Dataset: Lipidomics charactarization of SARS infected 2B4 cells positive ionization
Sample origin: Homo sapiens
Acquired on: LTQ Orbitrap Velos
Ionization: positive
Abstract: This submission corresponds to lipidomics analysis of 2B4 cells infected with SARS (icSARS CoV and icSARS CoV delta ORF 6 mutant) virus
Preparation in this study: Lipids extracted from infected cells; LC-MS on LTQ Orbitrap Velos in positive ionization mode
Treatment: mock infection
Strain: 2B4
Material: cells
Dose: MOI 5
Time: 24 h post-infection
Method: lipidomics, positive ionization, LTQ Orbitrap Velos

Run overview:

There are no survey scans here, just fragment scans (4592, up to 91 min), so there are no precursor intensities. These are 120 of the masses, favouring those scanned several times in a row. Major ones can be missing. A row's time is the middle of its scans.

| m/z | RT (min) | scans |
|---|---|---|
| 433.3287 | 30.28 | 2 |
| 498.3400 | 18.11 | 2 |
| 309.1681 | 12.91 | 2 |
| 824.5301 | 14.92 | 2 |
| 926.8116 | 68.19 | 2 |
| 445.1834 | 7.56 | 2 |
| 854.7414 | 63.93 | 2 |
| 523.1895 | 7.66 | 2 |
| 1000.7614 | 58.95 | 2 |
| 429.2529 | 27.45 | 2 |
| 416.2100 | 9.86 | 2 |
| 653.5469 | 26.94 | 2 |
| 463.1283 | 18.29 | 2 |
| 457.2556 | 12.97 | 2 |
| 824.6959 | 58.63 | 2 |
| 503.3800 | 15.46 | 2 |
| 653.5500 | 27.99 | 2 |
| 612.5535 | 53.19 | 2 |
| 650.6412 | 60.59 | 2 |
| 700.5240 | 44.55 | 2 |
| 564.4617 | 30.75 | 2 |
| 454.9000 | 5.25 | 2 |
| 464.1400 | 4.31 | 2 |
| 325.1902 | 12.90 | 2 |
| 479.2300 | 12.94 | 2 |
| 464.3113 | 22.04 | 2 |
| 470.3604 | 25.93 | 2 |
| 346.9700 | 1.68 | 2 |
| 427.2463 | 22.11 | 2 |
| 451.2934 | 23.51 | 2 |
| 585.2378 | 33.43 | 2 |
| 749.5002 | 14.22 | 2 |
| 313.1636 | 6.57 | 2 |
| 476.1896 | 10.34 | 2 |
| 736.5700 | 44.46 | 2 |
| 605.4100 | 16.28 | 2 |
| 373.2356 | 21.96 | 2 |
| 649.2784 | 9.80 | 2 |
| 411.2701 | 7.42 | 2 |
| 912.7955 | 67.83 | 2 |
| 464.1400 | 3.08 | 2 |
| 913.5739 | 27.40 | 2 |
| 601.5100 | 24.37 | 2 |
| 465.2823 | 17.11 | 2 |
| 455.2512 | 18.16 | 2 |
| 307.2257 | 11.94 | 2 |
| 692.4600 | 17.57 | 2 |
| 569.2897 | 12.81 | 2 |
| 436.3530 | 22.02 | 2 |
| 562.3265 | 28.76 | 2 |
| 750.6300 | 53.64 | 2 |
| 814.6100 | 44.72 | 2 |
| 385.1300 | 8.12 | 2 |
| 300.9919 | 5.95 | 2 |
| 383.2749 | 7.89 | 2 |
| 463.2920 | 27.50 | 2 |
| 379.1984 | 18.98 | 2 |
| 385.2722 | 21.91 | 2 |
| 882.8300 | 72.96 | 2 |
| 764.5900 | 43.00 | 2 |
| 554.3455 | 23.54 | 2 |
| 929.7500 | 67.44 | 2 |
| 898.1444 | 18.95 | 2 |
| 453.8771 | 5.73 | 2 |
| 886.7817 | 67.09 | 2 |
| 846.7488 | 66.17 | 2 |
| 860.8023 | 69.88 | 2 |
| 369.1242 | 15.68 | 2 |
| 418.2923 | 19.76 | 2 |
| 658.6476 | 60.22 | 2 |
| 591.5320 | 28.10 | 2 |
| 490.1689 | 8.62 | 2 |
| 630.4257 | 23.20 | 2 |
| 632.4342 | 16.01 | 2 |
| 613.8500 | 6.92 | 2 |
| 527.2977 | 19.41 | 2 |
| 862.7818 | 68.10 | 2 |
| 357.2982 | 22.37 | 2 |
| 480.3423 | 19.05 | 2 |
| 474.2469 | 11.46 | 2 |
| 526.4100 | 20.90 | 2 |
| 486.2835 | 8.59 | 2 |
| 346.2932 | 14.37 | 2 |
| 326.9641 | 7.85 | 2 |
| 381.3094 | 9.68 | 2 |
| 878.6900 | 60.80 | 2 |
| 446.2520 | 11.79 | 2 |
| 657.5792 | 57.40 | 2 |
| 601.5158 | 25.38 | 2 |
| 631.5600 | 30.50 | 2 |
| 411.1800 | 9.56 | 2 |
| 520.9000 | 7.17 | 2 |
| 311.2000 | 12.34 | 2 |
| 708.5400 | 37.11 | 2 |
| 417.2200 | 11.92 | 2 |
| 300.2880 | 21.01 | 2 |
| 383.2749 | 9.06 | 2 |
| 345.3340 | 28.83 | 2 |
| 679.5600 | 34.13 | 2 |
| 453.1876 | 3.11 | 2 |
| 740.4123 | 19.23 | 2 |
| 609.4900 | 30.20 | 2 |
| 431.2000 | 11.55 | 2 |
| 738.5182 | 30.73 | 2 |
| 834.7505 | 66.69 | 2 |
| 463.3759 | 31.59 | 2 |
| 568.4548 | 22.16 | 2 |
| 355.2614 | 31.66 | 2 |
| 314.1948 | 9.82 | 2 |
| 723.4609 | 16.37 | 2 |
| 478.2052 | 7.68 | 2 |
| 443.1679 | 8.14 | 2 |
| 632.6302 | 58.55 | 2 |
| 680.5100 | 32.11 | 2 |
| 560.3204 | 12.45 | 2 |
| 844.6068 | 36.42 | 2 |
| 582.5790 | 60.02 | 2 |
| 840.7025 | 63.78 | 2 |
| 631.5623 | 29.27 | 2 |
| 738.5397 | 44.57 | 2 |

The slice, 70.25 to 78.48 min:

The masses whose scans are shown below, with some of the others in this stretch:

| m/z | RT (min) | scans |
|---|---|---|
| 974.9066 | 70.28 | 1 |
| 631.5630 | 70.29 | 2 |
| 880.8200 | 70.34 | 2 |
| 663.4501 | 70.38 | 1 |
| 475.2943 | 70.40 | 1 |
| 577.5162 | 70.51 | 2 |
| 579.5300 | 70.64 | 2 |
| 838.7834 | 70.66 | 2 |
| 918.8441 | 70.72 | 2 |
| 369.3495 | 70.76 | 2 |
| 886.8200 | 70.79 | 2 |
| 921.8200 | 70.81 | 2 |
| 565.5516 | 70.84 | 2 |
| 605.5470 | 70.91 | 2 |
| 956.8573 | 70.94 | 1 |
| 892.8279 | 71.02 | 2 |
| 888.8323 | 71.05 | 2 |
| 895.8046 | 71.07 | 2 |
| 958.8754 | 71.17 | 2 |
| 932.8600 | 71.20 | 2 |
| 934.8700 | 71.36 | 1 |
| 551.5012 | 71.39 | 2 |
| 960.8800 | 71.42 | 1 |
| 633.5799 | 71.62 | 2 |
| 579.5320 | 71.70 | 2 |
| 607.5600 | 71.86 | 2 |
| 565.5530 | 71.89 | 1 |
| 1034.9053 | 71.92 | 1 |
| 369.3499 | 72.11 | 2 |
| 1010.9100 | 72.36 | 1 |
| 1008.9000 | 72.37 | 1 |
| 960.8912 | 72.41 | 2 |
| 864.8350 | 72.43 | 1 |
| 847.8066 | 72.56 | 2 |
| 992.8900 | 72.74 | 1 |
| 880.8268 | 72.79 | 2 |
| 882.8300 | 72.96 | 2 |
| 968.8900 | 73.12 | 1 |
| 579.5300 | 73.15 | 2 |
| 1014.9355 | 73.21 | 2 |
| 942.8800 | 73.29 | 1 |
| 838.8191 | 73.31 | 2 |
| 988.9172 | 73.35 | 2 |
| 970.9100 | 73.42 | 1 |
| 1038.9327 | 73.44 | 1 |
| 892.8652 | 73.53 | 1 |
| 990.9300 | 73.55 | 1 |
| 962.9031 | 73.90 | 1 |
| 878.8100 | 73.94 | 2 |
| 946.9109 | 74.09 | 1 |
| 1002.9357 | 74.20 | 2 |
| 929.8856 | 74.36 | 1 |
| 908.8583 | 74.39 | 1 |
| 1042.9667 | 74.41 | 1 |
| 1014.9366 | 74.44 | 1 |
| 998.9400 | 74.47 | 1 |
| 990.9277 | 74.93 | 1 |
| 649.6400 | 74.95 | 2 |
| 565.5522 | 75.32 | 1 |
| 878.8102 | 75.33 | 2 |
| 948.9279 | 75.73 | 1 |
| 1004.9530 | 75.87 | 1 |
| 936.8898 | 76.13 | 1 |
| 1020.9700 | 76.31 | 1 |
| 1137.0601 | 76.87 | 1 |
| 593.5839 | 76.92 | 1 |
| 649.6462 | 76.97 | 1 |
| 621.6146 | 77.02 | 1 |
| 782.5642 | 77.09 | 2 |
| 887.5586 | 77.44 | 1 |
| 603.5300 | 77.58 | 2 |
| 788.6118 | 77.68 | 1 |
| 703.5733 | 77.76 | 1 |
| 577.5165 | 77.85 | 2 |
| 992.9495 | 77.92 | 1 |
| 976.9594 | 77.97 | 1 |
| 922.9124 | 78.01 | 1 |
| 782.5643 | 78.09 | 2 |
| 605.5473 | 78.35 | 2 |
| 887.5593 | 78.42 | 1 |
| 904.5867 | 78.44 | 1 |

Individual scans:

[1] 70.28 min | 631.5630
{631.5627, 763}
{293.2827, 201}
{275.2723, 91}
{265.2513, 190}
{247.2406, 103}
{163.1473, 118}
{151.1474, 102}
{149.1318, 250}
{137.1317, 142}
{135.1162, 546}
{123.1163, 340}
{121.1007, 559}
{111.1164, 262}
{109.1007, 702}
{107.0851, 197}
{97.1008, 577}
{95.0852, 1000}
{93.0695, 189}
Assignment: Tentative composition C41H75O4+.
Peak assignments: m/z 93.0695 C7H9+ | m/z 95.0852 C7H11+ | m/z 97.1008 C7H13+ | m/z 107.0851 C8H11+ | m/z 109.1007 C8H13+ | m/z 111.1164 C8H15+ | m/z 121.1007 C9H13+ | m/z 123.1163 C9H15+ | m/z 135.1162 C10H15+ | m/z 137.1317 C10H17+ | m/z 149.1318 C11H17+ | m/z 151.1474 C11H19+ | m/z 163.1473 C12H19+ | m/z 247.2406 C18H31+ | m/z 265.2513 C18H33O+ | m/z 275.2723 C20H35+ | m/z 293.2827 C20H37O+ | m/z 631.5627 precursor

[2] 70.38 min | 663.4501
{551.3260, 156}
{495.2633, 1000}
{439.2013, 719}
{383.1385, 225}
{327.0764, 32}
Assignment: [M+H]+ of C42H63O4P; probably Tris(2,4-di-tert-butylphenyl)phosphate, CC(C)(C)c1ccc(OP(=O)(Oc2ccc(C(C)(C)C)cc2C(C)(C)C)Oc2ccc(C(C)(C)C)cc2C(C)(C)C)c(C(C)(C)C)c1 or a near isomer. Estimated probability 0.83.
Chance of each structure for C42H63O4P [M+H]+: Tris(2,4-di-tert-butylphenyl)phosphate, CC(C)(C)c1ccc(OP(=O)(Oc2ccc(C(C)(C)C)cc2C(C)(C)C)Oc2ccc(C(C)(C)C)cc2C(C)(C)C)c(C(C)(C)C)c1 0.43 | tris(3,5-ditert-butylphenyl) phosphate, CC(C)(C)c1cc(OP(=O)(Oc2cc(C(C)(C)C)cc(C(C)(C)C)c2)Oc2cc(C(C)(C)C)cc(C(C)(C)C)c2)cc(C(C)(C)C)c1 0.03 | something else 0.54
Peak assignments: m/z 383.1385 C22H24O4P+ | m/z 439.2013 C26H32O4P+ | m/z 495.2633 C30H40O4P+ | m/z 551.3260 C34H48O4P+

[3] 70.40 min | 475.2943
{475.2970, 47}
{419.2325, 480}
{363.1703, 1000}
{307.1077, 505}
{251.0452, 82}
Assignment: C28H44O4P+; most likely C28H43O4P as [M+H]+. No structure assigned. Estimated probability 0.99.
Chance of each structure for C28H43O4P [M+H]+: bis(2,4-ditert-butylphenyl) hydrogen phosphate, CC(C)(C)c1ccc(OP(=O)(O)Oc2ccc(C(C)(C)C)cc2C(C)(C)C)c(C(C)(C)C)c1 0.35 | something else 0.65
Peak assignments: m/z 251.0452 C12H12O4P+ | m/z 307.1077 C16H20O4P+ | m/z 363.1703 C20H28O4P+ | m/z 419.2325 C24H36O4P+ | m/z 475.2970 precursor

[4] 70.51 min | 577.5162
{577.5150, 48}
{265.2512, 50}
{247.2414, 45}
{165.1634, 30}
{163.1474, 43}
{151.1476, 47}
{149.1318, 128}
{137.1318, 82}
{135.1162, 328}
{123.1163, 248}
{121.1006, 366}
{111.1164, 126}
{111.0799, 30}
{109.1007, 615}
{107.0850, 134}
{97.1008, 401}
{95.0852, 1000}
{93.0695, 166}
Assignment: Composition C37H69O4+; not identified further. Estimated probability 1.00.
Peak assignments: m/z 93.0695 C7H9+ | m/z 95.0852 C7H11+ | m/z 97.1008 C7H13+ | m/z 107.0850 C8H11+ | m/z 109.1007 C8H13+ | m/z 111.1164 C8H15+ | m/z 121.1006 C9H13+ | m/z 123.1163 C9H15+ | m/z 135.1162 C10H15+ | m/z 137.1318 C10H17+ | m/z 149.1318 C11H17+ | m/z 151.1476 C11H19+ | m/z 163.1474 C12H19+ | m/z 247.2414 C18H31+ | m/z 265.2512 C18H33O+ | m/z 577.5150 precursor

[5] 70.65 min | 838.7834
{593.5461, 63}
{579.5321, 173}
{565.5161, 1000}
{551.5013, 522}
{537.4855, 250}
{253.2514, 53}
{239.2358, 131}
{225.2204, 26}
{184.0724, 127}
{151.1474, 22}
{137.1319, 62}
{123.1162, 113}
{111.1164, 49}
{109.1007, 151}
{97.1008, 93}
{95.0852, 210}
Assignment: Level 3: TG 49:0 | C52H100O6 | [M+NH4]+.
Peak assignments: m/z 95.0852 C7H11+ | m/z 97.1008 C7H13+ | m/z 109.1007 C8H13+ | m/z 111.1164 C8H15+ | m/z 123.1162 C9H15+ | m/z 137.1319 C10H17+ | m/z 239.2358 C16H31O+ | m/z 253.2514 C17H33O+ | m/z 537.4855 C34H65O4+ | m/z 551.5013 C35H67O4+ | m/z 565.5161 C36H69O4+ | m/z 579.5321 C37H71O4+ | m/z 593.5461 C38H73O4+

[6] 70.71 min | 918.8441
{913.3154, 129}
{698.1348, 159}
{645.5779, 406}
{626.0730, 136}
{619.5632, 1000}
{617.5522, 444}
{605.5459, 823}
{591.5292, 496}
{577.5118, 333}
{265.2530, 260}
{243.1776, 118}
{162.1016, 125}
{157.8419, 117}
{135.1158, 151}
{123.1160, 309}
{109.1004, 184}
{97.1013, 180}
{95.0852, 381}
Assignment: Lipid: TG 55:2 (C58H108O6, [M+NH4]+). Only the total of carbons and double bonds is known.
Peak assignments: m/z 95.0852 C7H11+ | m/z 97.1013 C7H13+ | m/z 109.1004 C8H13+ | m/z 123.1160 C9H15+ | m/z 135.1158 C10H15+ | m/z 605.5459 C39H73O4+ | m/z 619.5632 C40H75O4+ | m/z 645.5779 C42H77O4+

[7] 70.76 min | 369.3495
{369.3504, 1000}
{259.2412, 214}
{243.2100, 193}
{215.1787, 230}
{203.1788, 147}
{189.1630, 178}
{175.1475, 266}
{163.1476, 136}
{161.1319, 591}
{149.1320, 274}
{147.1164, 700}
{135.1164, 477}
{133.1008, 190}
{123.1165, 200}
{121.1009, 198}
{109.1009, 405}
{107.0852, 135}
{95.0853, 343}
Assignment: Composition C27H45+; not identified further. Estimated probability 1.00.
Peak assignments: m/z 95.0853 C7H11+ | m/z 107.0852 C8H11+ | m/z 109.1009 C8H13+ | m/z 121.1009 C9H13+ | m/z 123.1165 C9H15+ | m/z 133.1008 C10H13+ | m/z 135.1164 C10H15+ | m/z 147.1164 C11H15+ | m/z 149.1320 C11H17+ | m/z 161.1319 C12H17+ | m/z 163.1476 C12H19+ | m/z 175.1475 C13H19+ | m/z 189.1630 C14H21+ | m/z 203.1788 C15H23+ | m/z 215.1787 C16H23+ | m/z 243.2100 C18H27+ | m/z 259.2412 C19H31+ | m/z 369.3504 precursor

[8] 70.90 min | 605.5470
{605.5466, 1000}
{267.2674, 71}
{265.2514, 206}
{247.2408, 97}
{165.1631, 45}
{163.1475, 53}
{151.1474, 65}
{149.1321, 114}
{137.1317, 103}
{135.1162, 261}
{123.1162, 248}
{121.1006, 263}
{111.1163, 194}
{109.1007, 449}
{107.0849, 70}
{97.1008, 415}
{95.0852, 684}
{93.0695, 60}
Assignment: C39H73O4+; most likely C39H74O5 as [M+H-H2O]+. No structure assigned. Estimated probability 0.95.
Peak assignments: m/z 93.0695 C7H9+ | m/z 95.0852 C7H11+ | m/z 97.1008 C7H13+ | m/z 107.0849 C8H11+ | m/z 109.1007 C8H13+ | m/z 111.1163 C8H15+ | m/z 121.1006 C9H13+ | m/z 123.1162 C9H15+ | m/z 135.1162 C10H15+ | m/z 137.1317 C10H17+ | m/z 149.1321 C11H17+ | m/z 151.1474 C11H19+ | m/z 163.1475 C12H19+ | m/z 165.1631 C12H21+ | m/z 247.2408 C18H31+ | m/z 265.2514 C18H33O+ | m/z 267.2674 C18H35O+ | m/z 605.5466 precursor

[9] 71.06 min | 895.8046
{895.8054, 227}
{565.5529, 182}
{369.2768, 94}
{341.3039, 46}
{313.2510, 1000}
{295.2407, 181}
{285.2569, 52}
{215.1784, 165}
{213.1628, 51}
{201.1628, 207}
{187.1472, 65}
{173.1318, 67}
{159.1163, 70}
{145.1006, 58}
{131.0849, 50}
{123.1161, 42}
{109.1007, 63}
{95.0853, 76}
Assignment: C59H107O5+; most likely C59H106O5 as [M+H]+. No structure assigned. Estimated probability 0.94.
Peak assignments: m/z 95.0853 C7H11+ | m/z 109.1007 C8H13+ | m/z 123.1161 C9H15+ | m/z 131.0849 C10H11+ | m/z 145.1006 C11H13+ | m/z 159.1163 C12H15+ | m/z 173.1318 C13H17+ | m/z 187.1472 C14H19+ | m/z 201.1628 C15H21+ | m/z 213.1628 C16H21+ | m/z 215.1784 C16H23+ | m/z 285.2569 C21H33+ | m/z 295.2407 C22H31+ | m/z 313.2510 C22H33O+ | m/z 341.3039 C21H41O3+ | m/z 369.2768 C25H37O2+ | m/z 565.5529 C37H73O3+ | m/z 895.8054 precursor

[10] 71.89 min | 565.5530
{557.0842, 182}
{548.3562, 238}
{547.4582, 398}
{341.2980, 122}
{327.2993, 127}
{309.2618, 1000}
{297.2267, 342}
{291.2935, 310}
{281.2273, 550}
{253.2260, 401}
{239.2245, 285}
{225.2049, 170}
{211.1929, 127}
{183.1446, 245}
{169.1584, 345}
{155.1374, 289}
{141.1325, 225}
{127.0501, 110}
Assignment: Small ions: 169.1584 C11H21O+, 127.0501 C5H7N2O2+.

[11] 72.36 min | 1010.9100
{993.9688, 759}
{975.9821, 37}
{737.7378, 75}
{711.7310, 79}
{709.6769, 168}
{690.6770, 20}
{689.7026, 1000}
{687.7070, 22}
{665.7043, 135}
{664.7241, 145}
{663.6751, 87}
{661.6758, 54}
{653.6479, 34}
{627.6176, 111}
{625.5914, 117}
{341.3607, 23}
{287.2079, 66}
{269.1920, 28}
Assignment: Tentative composition C65H120NO6+. This scan alone may not settle the call. Estimated probability 0.61.
Peak assignments: m/z 625.5914 C43H77O2+ | m/z 663.6751 C48H87+

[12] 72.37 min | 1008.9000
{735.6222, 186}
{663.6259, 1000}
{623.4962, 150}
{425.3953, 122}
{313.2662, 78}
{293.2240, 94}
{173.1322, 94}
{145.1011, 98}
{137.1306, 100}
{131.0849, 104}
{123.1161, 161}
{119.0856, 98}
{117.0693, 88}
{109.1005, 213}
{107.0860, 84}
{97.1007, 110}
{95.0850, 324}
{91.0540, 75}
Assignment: Small ions: 173.1322 C13H17+, 145.1011 C11H13+, 131.0849 C10H11+, 123.1161 C9H15+, 119.0856 C9H11+, 117.0693 C9H9+, 109.1005 C8H13+, 97.1007 C7H13+, 95.0850 C7H11+, 91.0540 C7H7+.

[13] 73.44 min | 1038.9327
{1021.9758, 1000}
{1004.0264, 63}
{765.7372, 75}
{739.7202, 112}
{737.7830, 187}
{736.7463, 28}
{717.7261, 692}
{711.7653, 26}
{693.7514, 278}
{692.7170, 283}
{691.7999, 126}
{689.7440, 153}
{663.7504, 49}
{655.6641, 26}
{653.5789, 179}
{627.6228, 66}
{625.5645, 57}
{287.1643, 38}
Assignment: Tentative composition C67H122NO6+. The selected precursor is its M+2 isotope peak.

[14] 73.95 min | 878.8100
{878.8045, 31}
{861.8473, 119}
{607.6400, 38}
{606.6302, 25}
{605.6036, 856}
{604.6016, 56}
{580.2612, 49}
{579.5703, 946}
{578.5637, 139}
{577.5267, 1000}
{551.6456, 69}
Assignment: Composition C55H108NO6+; not identified further. This scan alone may not settle the call.

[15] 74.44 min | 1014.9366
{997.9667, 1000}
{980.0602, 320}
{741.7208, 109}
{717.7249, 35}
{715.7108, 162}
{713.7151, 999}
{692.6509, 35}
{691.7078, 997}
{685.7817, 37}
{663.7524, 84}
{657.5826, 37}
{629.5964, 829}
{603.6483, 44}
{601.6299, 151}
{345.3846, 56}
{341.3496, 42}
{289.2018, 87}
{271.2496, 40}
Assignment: Tentative composition C65H124NO6+.

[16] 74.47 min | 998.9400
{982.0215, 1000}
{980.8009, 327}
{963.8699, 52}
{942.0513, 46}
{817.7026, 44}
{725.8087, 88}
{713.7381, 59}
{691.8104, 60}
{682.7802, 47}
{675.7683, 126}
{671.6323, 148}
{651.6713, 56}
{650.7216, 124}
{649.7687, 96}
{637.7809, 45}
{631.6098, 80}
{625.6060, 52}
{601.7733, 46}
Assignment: Tentative composition C65H124NO5+. Another ion of the same compound would help confirm this. Much of the strong signal is not assigned to this ion.

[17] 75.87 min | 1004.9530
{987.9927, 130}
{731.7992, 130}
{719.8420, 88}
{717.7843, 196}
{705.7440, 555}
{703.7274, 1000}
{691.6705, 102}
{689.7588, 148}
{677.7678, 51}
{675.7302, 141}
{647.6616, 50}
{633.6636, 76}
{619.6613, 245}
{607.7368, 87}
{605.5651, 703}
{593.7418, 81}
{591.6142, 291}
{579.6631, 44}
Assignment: Tentative composition C64H126NO6+. Estimated probability 0.80. Class: Glycerolipids.
Peak assignments: m/z 703.7274 C48H95O2+ | m/z 705.7440 C48H97O2+ | m/z 717.7843 C50H101O+ | m/z 731.7992 C51H103O+

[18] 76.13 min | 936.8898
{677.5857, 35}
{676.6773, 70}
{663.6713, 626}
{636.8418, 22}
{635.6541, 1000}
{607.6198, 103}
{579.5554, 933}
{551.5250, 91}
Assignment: Tentative composition C59H118NO6+. Estimated probability 0.76.

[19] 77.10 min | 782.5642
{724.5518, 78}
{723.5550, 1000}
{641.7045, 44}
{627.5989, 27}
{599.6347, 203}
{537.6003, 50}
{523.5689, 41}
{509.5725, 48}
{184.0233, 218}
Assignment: C44H81NO8P+; most likely C44H80NO8P as [M+H]+. No structure assigned. This scan alone may not settle the call. Estimated probability 0.75.
Peak assignments: m/z 184.0233 C7H6NO5+ | m/z 723.5550 C42H78NO6P+•

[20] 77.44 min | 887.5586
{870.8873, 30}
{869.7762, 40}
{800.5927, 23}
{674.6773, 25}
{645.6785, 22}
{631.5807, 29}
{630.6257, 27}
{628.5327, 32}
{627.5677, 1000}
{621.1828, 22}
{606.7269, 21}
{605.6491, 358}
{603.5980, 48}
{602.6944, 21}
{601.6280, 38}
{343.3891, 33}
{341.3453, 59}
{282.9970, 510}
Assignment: C45H85NaO13P+; most likely C45H85O13P as [M+Na]+. No structure assigned. This scan alone may not settle the call. Estimated probability 0.93.

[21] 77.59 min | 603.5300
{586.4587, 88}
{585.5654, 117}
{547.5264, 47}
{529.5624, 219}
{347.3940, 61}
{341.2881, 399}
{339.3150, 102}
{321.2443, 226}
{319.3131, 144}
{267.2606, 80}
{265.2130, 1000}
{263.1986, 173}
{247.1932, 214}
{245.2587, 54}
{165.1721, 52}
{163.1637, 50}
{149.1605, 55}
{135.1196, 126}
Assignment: Composition C39H71O4+; not identified further. This scan alone may not settle the call. Much of the strong signal is not assigned to this ion.

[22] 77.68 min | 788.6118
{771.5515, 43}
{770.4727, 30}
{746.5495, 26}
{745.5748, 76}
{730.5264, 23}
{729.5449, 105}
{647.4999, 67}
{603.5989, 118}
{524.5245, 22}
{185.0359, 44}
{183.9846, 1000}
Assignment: Tentative composition C44H87NO8P+. Much of the strong signal is not assigned to this ion.

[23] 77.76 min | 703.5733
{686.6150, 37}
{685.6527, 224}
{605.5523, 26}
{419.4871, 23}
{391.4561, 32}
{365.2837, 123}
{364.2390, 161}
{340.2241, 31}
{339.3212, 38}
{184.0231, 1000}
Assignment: Candidate ion formulas, none certain: C39H80N2O6P+, score 0.10.

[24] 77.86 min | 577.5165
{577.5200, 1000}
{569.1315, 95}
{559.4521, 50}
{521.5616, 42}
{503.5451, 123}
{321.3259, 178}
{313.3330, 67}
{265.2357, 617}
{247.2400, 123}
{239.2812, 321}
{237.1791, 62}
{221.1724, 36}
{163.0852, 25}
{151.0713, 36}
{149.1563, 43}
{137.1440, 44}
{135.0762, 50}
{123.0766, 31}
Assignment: Composition C37H69O4+; not identified further. This scan alone may not settle the call. Much of the strong signal is not assigned to this ion.

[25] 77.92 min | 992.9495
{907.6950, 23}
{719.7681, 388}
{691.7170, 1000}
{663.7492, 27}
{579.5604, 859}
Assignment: Tentative composition C63H126NO6+. This scan alone may not settle the call.

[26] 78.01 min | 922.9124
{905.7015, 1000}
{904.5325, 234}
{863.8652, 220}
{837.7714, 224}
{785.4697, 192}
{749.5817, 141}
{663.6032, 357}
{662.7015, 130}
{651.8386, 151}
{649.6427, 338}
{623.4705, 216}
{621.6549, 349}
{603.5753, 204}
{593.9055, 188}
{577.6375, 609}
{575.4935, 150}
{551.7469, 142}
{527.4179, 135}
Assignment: Tentative composition C59H120NO5+.

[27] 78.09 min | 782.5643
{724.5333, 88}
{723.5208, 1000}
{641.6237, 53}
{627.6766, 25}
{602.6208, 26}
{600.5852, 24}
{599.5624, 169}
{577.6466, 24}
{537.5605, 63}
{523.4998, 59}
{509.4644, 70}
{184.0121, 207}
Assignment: Composition C42H82NNaO8P+; not identified further. This scan alone may not settle the call.

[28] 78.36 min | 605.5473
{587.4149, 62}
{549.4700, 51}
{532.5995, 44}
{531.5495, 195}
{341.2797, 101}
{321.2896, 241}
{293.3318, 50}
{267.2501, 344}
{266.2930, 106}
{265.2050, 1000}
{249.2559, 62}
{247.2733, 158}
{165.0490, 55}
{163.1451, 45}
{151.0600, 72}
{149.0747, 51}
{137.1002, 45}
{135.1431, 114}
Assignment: Composition C39H73O4+; not identified further. This scan alone may not settle the call.

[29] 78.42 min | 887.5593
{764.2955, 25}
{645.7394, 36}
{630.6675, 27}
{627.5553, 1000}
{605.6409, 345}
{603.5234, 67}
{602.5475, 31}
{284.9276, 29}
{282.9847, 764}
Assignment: A weak lead: PI 38:4, C47H83O13P, [M+H]+. This scan alone may not settle the call. Estimated probability 0.69.
Peak assignments: m/z 282.9847 C7H8O10P+ | m/z 627.5553 C38H75O6+

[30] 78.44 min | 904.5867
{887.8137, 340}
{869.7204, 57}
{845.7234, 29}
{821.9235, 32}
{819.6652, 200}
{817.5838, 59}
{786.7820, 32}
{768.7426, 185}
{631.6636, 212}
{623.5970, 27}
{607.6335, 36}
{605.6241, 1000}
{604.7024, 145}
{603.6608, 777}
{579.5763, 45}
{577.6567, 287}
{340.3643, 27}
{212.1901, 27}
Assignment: Tentative composition C47H87NO13P+.

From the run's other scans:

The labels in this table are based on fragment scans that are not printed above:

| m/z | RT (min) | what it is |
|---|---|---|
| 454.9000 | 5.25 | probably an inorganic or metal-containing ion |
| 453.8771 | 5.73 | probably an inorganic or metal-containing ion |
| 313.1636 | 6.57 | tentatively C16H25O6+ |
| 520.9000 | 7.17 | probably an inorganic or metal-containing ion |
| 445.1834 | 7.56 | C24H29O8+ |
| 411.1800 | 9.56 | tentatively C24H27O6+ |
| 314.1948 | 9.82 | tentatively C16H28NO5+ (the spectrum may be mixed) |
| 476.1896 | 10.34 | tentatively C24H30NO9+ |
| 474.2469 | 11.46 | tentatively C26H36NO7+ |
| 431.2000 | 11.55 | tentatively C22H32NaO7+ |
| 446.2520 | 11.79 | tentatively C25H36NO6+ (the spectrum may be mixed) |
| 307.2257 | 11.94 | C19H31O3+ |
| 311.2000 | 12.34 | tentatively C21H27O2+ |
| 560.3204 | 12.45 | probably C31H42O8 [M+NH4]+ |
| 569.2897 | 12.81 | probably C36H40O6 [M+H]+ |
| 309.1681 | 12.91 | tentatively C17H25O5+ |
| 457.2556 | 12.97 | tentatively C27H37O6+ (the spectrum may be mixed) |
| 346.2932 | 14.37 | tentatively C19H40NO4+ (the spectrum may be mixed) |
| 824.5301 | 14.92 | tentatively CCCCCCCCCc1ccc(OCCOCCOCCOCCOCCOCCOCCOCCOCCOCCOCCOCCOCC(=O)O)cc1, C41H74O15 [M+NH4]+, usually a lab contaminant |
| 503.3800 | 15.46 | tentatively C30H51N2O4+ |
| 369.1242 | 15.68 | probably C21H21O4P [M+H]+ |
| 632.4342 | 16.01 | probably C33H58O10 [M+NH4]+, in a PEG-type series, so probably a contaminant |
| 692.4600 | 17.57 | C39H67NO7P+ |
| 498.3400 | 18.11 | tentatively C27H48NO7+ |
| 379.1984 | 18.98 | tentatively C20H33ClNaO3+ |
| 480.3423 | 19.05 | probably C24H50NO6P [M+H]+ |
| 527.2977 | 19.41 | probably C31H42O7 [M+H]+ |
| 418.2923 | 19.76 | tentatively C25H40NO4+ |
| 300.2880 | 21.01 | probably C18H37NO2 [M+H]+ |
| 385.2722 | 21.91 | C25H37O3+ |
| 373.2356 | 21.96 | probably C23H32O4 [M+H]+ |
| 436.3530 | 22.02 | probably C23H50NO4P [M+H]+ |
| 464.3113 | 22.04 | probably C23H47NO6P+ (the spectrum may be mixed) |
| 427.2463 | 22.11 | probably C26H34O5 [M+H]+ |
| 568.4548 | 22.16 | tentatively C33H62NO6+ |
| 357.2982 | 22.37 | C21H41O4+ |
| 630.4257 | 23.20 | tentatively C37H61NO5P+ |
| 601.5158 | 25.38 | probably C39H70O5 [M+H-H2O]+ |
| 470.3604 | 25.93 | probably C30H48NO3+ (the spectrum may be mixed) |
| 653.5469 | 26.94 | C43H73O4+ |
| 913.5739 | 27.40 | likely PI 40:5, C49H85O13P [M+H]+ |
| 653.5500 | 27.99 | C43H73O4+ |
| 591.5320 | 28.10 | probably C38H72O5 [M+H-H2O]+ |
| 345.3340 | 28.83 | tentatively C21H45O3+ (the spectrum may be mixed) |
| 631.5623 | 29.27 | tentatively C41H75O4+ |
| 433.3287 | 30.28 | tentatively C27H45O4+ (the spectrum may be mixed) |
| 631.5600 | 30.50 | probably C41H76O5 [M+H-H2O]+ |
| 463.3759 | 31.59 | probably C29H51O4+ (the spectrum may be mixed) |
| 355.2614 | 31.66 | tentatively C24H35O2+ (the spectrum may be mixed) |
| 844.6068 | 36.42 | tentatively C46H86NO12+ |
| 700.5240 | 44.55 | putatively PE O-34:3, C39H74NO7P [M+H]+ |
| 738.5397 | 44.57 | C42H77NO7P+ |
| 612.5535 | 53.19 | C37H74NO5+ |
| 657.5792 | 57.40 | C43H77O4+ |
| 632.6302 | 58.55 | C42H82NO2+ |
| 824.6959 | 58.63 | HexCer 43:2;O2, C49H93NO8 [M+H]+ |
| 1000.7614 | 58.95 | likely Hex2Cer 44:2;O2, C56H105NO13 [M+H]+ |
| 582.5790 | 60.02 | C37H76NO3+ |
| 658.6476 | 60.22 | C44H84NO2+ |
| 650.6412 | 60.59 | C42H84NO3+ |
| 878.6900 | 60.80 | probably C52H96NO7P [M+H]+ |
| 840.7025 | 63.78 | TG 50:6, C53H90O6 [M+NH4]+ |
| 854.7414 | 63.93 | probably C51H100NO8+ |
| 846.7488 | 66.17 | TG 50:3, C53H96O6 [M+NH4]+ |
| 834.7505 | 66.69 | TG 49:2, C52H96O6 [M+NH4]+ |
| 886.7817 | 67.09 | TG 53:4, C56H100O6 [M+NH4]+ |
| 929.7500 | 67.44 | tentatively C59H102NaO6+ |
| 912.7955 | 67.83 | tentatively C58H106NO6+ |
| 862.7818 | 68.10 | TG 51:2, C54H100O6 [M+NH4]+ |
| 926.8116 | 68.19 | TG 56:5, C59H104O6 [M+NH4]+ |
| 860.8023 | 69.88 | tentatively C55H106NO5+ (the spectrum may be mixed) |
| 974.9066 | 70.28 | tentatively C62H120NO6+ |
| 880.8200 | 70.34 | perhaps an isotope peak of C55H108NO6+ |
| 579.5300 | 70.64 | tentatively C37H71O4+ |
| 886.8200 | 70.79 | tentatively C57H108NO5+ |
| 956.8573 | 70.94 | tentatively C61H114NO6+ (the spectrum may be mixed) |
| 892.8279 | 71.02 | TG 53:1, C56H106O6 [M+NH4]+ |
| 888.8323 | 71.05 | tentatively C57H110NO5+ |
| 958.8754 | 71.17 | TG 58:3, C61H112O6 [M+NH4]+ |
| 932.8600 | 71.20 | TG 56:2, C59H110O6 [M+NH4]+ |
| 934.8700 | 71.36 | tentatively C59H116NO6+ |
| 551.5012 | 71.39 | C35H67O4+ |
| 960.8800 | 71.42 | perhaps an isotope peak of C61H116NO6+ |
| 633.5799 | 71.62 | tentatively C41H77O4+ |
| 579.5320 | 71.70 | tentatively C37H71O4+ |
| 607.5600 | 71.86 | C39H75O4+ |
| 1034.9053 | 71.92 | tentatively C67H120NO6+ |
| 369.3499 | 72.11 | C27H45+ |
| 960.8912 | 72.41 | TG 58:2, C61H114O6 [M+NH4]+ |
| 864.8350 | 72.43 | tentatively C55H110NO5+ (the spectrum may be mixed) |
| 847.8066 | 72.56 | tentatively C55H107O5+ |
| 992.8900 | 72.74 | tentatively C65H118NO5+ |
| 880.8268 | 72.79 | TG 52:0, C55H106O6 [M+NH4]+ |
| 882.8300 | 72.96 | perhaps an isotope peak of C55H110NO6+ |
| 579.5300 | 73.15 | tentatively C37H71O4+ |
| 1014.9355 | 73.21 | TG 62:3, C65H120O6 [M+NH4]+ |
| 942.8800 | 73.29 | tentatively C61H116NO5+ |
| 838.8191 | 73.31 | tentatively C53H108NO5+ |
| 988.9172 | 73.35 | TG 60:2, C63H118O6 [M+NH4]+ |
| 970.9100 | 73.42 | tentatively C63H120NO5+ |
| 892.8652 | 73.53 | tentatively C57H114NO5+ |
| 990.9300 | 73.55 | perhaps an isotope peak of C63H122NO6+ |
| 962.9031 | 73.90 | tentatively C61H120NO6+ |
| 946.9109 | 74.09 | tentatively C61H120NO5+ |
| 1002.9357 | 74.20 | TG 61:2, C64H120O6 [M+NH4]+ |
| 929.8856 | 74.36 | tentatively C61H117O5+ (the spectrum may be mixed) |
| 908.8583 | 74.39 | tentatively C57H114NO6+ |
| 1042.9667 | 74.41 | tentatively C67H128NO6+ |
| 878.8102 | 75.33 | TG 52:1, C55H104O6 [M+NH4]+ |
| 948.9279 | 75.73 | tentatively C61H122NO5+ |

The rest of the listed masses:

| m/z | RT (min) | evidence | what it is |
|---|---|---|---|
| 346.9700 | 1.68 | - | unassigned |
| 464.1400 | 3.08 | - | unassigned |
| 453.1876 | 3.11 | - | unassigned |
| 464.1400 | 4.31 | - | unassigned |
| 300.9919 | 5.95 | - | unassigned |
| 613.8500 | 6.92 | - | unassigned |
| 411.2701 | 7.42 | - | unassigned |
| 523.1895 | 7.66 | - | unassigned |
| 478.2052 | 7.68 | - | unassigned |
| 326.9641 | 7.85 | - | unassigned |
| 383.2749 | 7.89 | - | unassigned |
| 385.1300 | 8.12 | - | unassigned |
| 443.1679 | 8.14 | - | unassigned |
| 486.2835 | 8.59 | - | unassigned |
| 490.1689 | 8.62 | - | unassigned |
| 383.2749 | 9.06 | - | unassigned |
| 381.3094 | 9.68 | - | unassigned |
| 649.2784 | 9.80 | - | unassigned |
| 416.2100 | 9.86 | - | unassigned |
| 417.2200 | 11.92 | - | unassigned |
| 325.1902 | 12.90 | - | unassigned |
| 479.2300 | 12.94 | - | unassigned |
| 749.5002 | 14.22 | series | probably a PEG-type polymer or detergent, in a series with steps of C2H4O |
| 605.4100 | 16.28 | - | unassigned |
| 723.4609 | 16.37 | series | probably a PEG-type polymer or detergent, in a series with steps of C2H4O |
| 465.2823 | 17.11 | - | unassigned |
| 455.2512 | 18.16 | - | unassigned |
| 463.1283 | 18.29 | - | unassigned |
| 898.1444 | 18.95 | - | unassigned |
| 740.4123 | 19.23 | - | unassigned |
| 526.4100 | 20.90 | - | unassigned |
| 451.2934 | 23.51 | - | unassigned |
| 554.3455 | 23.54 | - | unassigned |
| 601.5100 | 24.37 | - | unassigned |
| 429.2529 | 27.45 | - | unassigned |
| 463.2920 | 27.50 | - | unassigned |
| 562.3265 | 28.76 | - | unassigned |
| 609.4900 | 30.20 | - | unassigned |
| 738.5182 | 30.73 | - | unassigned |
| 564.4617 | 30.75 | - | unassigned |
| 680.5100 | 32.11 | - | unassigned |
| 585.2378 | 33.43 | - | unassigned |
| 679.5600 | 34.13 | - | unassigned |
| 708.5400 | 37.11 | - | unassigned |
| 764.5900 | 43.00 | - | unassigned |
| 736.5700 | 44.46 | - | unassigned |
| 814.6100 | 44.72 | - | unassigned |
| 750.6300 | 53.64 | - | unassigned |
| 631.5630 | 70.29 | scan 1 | tentatively C41H75O4+ |
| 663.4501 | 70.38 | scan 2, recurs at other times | likely Tris(2,4-di-tert-butylphenyl)phosphate or an isomer, C42H63O4P [M+H]+, usually a lab contaminant (perhaps background, or a peak's tail) |
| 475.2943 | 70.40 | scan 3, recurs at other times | probably C28H43O4P [M+H]+ (perhaps background, or a peak's tail) |
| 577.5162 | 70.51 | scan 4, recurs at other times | C37H69O4+ (perhaps background, or a peak's tail) |
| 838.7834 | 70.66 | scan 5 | TG 49:0, C52H100O6 [M+NH4]+ |
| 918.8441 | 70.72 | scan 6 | TG 55:2, C58H108O6 [M+NH4]+ |
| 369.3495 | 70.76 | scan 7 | C27H45+ |
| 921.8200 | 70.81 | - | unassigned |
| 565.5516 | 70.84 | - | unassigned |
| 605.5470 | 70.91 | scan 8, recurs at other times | probably C39H74O5 [M+H-H2O]+ (perhaps background, or a peak's tail) |
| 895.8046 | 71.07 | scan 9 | probably C59H106O5 [M+H]+ |
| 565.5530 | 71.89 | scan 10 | unassigned |
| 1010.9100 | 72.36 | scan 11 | tentatively C65H120NO6+ |
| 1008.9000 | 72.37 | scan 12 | unassigned |
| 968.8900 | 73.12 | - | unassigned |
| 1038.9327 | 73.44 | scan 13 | perhaps an isotope peak of C67H122NO6+ |
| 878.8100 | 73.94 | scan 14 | probably C55H108NO6+ |
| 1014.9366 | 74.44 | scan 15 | tentatively C65H124NO6+ |
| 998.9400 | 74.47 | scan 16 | tentatively C65H124NO5+ (the spectrum may be mixed) |
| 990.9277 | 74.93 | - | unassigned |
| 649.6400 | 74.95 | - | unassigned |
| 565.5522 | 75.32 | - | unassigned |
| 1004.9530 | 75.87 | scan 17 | tentatively C64H126NO6+ |
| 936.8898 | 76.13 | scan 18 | tentatively C59H118NO6+ |
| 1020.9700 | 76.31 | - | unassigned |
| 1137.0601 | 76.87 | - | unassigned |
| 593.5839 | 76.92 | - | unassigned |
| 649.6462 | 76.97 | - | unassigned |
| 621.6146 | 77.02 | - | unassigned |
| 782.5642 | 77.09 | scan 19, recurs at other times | probably C44H80NO8P [M+H]+ (perhaps background, or a peak's tail) |
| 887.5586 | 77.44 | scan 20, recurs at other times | probably C45H85O13P [M+Na]+ (perhaps background, or a peak's tail) |
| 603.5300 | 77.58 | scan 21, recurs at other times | probably C39H71O4+ (the spectrum may be mixed) (perhaps background, or a peak's tail) |
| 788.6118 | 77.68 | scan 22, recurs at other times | tentatively C44H87NO8P+ (the spectrum may be mixed) (perhaps background, or a peak's tail) |
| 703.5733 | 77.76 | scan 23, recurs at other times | unassigned (perhaps background, or a peak's tail) |
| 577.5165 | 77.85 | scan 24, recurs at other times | probably C37H69O4+ (the spectrum may be mixed) (perhaps background, or a peak's tail) |
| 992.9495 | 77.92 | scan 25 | tentatively C63H126NO6+ |
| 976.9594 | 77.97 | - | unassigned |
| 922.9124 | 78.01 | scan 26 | tentatively C59H120NO5+ |
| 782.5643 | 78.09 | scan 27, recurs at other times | probably C42H82NNaO8P+ (perhaps background, or a peak's tail) |
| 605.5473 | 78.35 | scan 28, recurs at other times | probably C39H73O4+ (perhaps background, or a peak's tail) |
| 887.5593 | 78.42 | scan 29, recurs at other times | tentatively PI 38:4, C47H83O13P [M+H]+ (perhaps background, or a peak's tail) |
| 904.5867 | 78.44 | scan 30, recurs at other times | tentatively C47H87NO13P+ (perhaps background, or a peak's tail) |